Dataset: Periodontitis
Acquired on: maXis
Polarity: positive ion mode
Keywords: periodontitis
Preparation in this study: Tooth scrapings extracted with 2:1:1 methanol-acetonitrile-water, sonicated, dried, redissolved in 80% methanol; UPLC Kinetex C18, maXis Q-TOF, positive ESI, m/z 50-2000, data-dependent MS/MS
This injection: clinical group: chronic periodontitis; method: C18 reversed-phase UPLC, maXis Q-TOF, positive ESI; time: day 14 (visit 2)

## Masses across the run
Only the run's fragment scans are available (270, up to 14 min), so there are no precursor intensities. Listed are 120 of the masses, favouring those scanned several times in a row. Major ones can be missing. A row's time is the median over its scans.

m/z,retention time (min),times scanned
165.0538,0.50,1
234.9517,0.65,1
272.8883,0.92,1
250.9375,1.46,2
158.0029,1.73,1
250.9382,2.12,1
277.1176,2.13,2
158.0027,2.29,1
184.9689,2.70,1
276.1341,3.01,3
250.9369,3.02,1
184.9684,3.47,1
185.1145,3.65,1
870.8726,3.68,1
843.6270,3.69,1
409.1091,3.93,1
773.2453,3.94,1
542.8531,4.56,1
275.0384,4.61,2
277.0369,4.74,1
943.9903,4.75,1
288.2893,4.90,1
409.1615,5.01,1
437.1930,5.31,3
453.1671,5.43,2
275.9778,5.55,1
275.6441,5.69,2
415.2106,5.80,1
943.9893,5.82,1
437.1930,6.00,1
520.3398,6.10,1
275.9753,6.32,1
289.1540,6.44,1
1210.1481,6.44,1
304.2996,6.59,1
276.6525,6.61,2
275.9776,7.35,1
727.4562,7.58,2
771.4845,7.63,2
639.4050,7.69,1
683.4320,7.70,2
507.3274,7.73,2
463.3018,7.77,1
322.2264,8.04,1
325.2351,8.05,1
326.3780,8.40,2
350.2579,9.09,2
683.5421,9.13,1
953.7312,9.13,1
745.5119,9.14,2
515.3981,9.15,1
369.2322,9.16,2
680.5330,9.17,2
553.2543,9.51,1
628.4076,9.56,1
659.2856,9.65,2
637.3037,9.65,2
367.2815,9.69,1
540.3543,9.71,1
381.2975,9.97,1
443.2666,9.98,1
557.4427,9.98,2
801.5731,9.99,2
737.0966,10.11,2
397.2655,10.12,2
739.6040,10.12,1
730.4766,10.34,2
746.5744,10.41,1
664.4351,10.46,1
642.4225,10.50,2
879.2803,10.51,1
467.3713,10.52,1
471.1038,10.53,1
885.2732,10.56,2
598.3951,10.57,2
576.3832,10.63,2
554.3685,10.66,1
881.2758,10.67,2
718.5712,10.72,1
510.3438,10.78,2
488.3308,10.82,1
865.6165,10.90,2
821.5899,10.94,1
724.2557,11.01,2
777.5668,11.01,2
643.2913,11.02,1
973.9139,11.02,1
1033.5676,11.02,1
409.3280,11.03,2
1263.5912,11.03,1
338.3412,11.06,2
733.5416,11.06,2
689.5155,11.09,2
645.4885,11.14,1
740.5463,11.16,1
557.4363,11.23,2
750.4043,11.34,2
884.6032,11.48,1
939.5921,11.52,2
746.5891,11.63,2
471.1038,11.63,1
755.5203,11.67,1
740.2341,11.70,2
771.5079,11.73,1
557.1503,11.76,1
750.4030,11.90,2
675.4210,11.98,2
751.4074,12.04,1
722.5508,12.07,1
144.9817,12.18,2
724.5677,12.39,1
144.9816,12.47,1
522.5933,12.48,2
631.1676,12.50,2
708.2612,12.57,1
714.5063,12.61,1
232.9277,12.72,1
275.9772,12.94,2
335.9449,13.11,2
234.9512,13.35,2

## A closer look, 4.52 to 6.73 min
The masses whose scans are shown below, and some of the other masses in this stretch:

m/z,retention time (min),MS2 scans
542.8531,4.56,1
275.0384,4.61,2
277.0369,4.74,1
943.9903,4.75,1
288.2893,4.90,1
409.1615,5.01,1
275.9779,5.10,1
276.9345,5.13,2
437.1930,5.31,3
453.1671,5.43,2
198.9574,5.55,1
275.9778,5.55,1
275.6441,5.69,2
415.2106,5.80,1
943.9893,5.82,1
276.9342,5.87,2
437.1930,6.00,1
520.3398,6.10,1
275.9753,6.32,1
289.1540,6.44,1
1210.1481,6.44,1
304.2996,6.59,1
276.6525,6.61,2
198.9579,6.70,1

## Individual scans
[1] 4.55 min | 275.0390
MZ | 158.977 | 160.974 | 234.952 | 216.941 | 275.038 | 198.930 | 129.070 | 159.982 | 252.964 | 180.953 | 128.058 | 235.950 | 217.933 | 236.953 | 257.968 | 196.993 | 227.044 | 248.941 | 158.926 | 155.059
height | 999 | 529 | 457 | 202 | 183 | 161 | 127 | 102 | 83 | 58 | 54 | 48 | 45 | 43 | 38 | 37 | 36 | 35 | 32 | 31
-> Assigned product ions: 158.977 C7H5Cl2+, 129.070 C10H9+. Best ion formula, uncertain: C16H13Cl2+. Much of the strong signal is not assigned to this ion.

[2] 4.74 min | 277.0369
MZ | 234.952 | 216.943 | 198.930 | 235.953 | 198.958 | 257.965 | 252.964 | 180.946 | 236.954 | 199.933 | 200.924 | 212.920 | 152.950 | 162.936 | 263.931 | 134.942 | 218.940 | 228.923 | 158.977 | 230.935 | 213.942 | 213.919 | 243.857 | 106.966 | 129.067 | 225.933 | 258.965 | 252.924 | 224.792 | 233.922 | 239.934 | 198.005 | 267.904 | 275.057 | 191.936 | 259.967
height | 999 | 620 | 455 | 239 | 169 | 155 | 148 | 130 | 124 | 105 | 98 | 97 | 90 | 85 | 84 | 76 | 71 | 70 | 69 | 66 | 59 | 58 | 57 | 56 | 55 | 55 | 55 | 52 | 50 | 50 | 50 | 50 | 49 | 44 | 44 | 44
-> Reads as inorganic or metal-containing ion.

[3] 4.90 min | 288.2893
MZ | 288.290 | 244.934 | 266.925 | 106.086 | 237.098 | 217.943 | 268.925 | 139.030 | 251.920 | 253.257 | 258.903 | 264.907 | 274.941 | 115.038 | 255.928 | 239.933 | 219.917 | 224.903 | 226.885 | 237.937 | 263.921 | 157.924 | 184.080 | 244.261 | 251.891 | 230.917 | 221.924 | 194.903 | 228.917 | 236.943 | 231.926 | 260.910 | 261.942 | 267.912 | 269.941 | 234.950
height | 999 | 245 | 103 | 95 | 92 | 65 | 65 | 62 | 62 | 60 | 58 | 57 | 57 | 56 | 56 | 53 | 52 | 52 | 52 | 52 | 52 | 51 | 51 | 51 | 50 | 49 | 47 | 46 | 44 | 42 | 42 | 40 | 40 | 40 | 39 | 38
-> Best ion formula, uncertain: C17H38NO2+. This scan alone may not settle the call.

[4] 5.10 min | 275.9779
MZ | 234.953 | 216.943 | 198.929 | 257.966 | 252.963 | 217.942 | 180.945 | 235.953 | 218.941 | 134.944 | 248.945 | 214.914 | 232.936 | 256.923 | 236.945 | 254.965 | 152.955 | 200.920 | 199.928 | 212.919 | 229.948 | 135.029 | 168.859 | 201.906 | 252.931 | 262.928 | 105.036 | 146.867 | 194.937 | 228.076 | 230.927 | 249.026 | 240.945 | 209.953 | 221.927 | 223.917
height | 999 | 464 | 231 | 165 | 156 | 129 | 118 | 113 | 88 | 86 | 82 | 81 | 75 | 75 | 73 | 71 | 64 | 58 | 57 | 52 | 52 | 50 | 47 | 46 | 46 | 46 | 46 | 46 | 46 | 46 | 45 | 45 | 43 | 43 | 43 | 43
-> Reads as inorganic or metal-containing ion.

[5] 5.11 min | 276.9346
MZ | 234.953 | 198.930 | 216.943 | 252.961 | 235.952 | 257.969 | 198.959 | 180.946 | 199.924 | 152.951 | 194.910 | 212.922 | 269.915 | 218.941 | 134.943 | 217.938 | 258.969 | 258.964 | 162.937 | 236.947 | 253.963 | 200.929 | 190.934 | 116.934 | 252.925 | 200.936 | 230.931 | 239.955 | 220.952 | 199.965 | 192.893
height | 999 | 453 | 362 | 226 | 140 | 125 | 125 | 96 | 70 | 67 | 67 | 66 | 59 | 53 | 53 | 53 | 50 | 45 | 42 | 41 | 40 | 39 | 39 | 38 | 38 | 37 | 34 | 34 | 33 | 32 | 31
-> Reads as inorganic or metal-containing ion.

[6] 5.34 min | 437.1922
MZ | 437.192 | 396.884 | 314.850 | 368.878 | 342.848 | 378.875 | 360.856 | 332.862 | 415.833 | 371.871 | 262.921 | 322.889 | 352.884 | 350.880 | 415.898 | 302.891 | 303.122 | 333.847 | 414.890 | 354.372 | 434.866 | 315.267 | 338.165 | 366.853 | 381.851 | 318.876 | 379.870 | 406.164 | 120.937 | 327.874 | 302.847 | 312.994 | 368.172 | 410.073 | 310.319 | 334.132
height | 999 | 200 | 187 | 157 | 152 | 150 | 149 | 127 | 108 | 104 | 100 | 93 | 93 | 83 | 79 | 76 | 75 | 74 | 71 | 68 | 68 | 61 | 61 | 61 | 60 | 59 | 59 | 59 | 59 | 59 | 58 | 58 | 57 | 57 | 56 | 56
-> Best ion formula, uncertain: C24H30NaO6+. Another ion of the same compound would help confirm this. Much of the strong signal is not assigned to this ion.

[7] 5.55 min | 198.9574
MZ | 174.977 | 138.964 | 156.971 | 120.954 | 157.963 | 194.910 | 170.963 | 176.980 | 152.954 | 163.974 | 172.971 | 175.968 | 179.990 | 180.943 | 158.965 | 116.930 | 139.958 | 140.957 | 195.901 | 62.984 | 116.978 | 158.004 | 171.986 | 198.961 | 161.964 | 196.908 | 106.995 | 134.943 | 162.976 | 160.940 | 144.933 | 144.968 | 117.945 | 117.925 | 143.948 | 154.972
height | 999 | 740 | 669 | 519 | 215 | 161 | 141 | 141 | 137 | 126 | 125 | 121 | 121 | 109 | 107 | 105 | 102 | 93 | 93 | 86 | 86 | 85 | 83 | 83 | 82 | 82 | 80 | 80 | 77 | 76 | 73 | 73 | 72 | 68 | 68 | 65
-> Reads as inorganic or metal-containing ion.

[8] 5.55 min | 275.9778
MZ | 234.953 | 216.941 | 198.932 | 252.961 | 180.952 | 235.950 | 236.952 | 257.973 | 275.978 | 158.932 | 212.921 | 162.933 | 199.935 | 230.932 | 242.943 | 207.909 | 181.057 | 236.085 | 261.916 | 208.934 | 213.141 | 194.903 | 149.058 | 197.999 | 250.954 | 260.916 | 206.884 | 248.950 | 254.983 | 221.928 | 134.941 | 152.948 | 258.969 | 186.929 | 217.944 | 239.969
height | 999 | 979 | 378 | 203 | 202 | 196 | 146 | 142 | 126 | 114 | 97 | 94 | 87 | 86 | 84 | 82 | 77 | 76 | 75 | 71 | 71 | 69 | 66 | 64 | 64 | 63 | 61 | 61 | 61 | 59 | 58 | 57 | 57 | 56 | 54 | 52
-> Reads as inorganic or metal-containing ion.

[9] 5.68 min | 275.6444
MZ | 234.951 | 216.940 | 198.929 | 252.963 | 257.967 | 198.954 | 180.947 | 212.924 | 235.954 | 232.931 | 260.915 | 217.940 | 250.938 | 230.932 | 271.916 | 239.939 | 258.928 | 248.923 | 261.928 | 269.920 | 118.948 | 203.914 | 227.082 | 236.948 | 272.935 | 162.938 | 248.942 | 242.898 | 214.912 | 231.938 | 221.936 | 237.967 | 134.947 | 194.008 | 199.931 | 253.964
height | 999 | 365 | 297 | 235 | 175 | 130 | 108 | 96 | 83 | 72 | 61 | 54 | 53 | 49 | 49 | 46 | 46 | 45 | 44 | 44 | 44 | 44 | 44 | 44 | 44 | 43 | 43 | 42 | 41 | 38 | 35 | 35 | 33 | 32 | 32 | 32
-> Reads as inorganic or metal-containing ion.

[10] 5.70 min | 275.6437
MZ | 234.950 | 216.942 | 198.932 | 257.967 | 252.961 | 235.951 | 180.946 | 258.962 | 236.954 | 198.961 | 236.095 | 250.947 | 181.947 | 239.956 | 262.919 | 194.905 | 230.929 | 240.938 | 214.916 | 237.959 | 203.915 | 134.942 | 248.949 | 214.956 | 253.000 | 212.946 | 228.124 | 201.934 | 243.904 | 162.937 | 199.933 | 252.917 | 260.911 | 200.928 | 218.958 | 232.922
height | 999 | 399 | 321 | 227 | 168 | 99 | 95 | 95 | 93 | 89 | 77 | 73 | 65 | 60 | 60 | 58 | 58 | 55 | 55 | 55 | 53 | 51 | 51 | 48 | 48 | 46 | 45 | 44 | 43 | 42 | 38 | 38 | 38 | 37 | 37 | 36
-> Reads as inorganic or metal-containing ion.

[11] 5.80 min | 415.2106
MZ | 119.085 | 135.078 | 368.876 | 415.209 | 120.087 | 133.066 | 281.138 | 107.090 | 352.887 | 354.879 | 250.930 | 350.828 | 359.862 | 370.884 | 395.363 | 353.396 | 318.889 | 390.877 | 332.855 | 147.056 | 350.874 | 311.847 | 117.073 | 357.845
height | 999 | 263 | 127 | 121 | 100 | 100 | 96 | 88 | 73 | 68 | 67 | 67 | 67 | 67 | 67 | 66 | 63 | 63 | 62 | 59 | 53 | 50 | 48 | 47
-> Best ion formula, uncertain: C24H31O6+.

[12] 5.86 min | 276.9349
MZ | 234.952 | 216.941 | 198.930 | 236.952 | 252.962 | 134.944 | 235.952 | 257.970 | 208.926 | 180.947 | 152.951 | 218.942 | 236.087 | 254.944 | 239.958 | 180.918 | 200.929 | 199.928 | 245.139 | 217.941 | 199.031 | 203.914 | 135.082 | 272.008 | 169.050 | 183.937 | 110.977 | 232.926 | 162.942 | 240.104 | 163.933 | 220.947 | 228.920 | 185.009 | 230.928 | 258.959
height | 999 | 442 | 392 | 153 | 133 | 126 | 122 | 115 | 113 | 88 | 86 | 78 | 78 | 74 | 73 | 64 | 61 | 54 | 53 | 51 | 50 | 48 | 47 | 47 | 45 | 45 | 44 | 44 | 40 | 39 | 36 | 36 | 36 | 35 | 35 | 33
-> Reads as inorganic or metal-containing ion.

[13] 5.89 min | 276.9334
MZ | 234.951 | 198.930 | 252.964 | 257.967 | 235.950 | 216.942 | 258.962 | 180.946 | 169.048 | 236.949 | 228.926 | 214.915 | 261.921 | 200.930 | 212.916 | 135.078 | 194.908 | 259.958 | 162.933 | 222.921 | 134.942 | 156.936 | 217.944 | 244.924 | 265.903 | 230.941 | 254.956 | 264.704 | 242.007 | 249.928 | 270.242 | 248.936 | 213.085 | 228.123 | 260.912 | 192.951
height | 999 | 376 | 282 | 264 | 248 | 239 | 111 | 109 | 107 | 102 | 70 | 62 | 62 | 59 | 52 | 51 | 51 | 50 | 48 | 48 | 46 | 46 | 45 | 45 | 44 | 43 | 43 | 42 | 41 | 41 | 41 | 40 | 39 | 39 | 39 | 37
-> Reads as inorganic or metal-containing ion.

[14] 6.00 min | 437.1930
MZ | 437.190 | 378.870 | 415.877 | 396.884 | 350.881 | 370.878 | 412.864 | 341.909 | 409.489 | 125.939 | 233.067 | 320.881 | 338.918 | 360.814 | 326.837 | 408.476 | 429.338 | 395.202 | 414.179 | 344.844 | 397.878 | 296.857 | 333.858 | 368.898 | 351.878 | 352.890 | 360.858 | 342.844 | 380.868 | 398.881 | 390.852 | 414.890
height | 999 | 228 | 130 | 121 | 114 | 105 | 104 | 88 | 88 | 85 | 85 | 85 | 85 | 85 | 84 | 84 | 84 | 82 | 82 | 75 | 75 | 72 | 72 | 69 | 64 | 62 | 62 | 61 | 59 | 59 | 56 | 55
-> Best ion formula, uncertain: C24H30NaO6+. Another ion of the same compound would help confirm this.

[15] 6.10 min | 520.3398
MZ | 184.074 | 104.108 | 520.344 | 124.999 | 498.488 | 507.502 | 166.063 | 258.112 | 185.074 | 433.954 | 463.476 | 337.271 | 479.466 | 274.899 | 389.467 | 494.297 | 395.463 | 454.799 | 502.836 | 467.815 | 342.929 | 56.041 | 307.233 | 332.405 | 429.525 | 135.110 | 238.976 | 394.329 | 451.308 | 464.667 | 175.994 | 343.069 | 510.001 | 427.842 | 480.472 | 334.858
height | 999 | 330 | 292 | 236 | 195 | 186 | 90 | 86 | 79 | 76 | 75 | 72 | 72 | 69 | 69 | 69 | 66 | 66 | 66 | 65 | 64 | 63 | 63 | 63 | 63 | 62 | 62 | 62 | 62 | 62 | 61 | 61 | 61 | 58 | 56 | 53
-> Peaks explained: 124.999 C2H6O4P+, 104.108 C5H14NO+. Lipid: LPC 18:2 (C26H50NO7P, [M+H]+).

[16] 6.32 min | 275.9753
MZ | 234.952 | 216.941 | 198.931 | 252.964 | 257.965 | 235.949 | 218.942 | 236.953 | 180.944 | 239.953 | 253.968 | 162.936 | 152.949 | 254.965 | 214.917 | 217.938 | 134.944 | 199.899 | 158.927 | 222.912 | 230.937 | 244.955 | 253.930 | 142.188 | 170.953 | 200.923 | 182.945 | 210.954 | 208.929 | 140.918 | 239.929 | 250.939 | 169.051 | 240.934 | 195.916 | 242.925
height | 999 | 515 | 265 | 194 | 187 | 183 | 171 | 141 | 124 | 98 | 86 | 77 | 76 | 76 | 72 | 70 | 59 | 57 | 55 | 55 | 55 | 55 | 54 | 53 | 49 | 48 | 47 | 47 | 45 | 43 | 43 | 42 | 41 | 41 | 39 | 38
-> Reads as inorganic or metal-containing ion. This scan alone may not settle the call.

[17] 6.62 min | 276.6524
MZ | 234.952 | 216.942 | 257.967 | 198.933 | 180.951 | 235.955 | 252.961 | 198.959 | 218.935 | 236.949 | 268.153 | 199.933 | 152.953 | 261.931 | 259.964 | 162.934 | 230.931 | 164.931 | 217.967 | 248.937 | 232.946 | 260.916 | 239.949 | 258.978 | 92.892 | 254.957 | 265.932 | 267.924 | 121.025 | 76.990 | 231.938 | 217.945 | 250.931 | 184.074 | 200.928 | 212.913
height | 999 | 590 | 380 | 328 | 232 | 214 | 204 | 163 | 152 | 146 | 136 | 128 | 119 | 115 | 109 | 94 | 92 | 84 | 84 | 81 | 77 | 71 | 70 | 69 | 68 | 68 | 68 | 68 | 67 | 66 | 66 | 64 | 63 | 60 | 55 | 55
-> Reads as inorganic or metal-containing ion.

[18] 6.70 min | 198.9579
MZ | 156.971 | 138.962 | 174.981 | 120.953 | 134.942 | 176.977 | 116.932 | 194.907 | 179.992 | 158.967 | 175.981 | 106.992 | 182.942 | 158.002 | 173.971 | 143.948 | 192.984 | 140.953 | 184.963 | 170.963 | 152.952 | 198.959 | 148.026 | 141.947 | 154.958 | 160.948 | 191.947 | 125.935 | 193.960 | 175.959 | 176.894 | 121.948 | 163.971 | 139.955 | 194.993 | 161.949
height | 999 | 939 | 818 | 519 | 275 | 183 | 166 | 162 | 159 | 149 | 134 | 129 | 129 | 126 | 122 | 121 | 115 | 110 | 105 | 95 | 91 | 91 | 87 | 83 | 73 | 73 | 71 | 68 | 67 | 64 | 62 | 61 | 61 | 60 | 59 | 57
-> Reads as inorganic or metal-containing ion.

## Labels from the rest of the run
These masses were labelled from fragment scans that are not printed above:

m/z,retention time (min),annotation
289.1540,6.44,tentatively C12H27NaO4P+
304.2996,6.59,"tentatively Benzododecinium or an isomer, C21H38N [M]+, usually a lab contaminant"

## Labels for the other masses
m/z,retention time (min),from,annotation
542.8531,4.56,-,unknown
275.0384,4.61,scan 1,tentatively C16H13Cl2+ (the spectrum may be mixed)
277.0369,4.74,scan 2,probably an inorganic or metal-containing ion
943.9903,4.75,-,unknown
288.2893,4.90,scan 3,tentatively C17H38NO2+
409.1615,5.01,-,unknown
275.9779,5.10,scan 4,probably an inorganic or metal-containing ion
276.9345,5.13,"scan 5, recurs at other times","probably an inorganic or metal-containing ion (perhaps background, or a peak's tail)"
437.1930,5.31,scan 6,tentatively C24H30NaO6+ (the spectrum may be mixed)
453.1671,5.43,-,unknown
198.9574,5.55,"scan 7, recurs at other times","probably an inorganic or metal-containing ion (perhaps background, or a peak's tail)"
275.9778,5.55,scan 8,probably an inorganic or metal-containing ion
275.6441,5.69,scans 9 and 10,probably an inorganic or metal-containing ion
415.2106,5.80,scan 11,tentatively C24H31O6+
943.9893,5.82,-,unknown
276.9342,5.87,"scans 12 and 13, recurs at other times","probably an inorganic or metal-containing ion (perhaps background, or a peak's tail)"
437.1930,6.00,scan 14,tentatively C24H30NaO6+
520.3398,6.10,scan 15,"LPC 18:2, C26H50NO7P [M+H]+"
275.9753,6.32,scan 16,probably an inorganic or metal-containing ion
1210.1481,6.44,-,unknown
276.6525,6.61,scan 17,probably an inorganic or metal-containing ion
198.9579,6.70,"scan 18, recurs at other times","probably an inorganic or metal-containing ion (perhaps background, or a peak's tail)"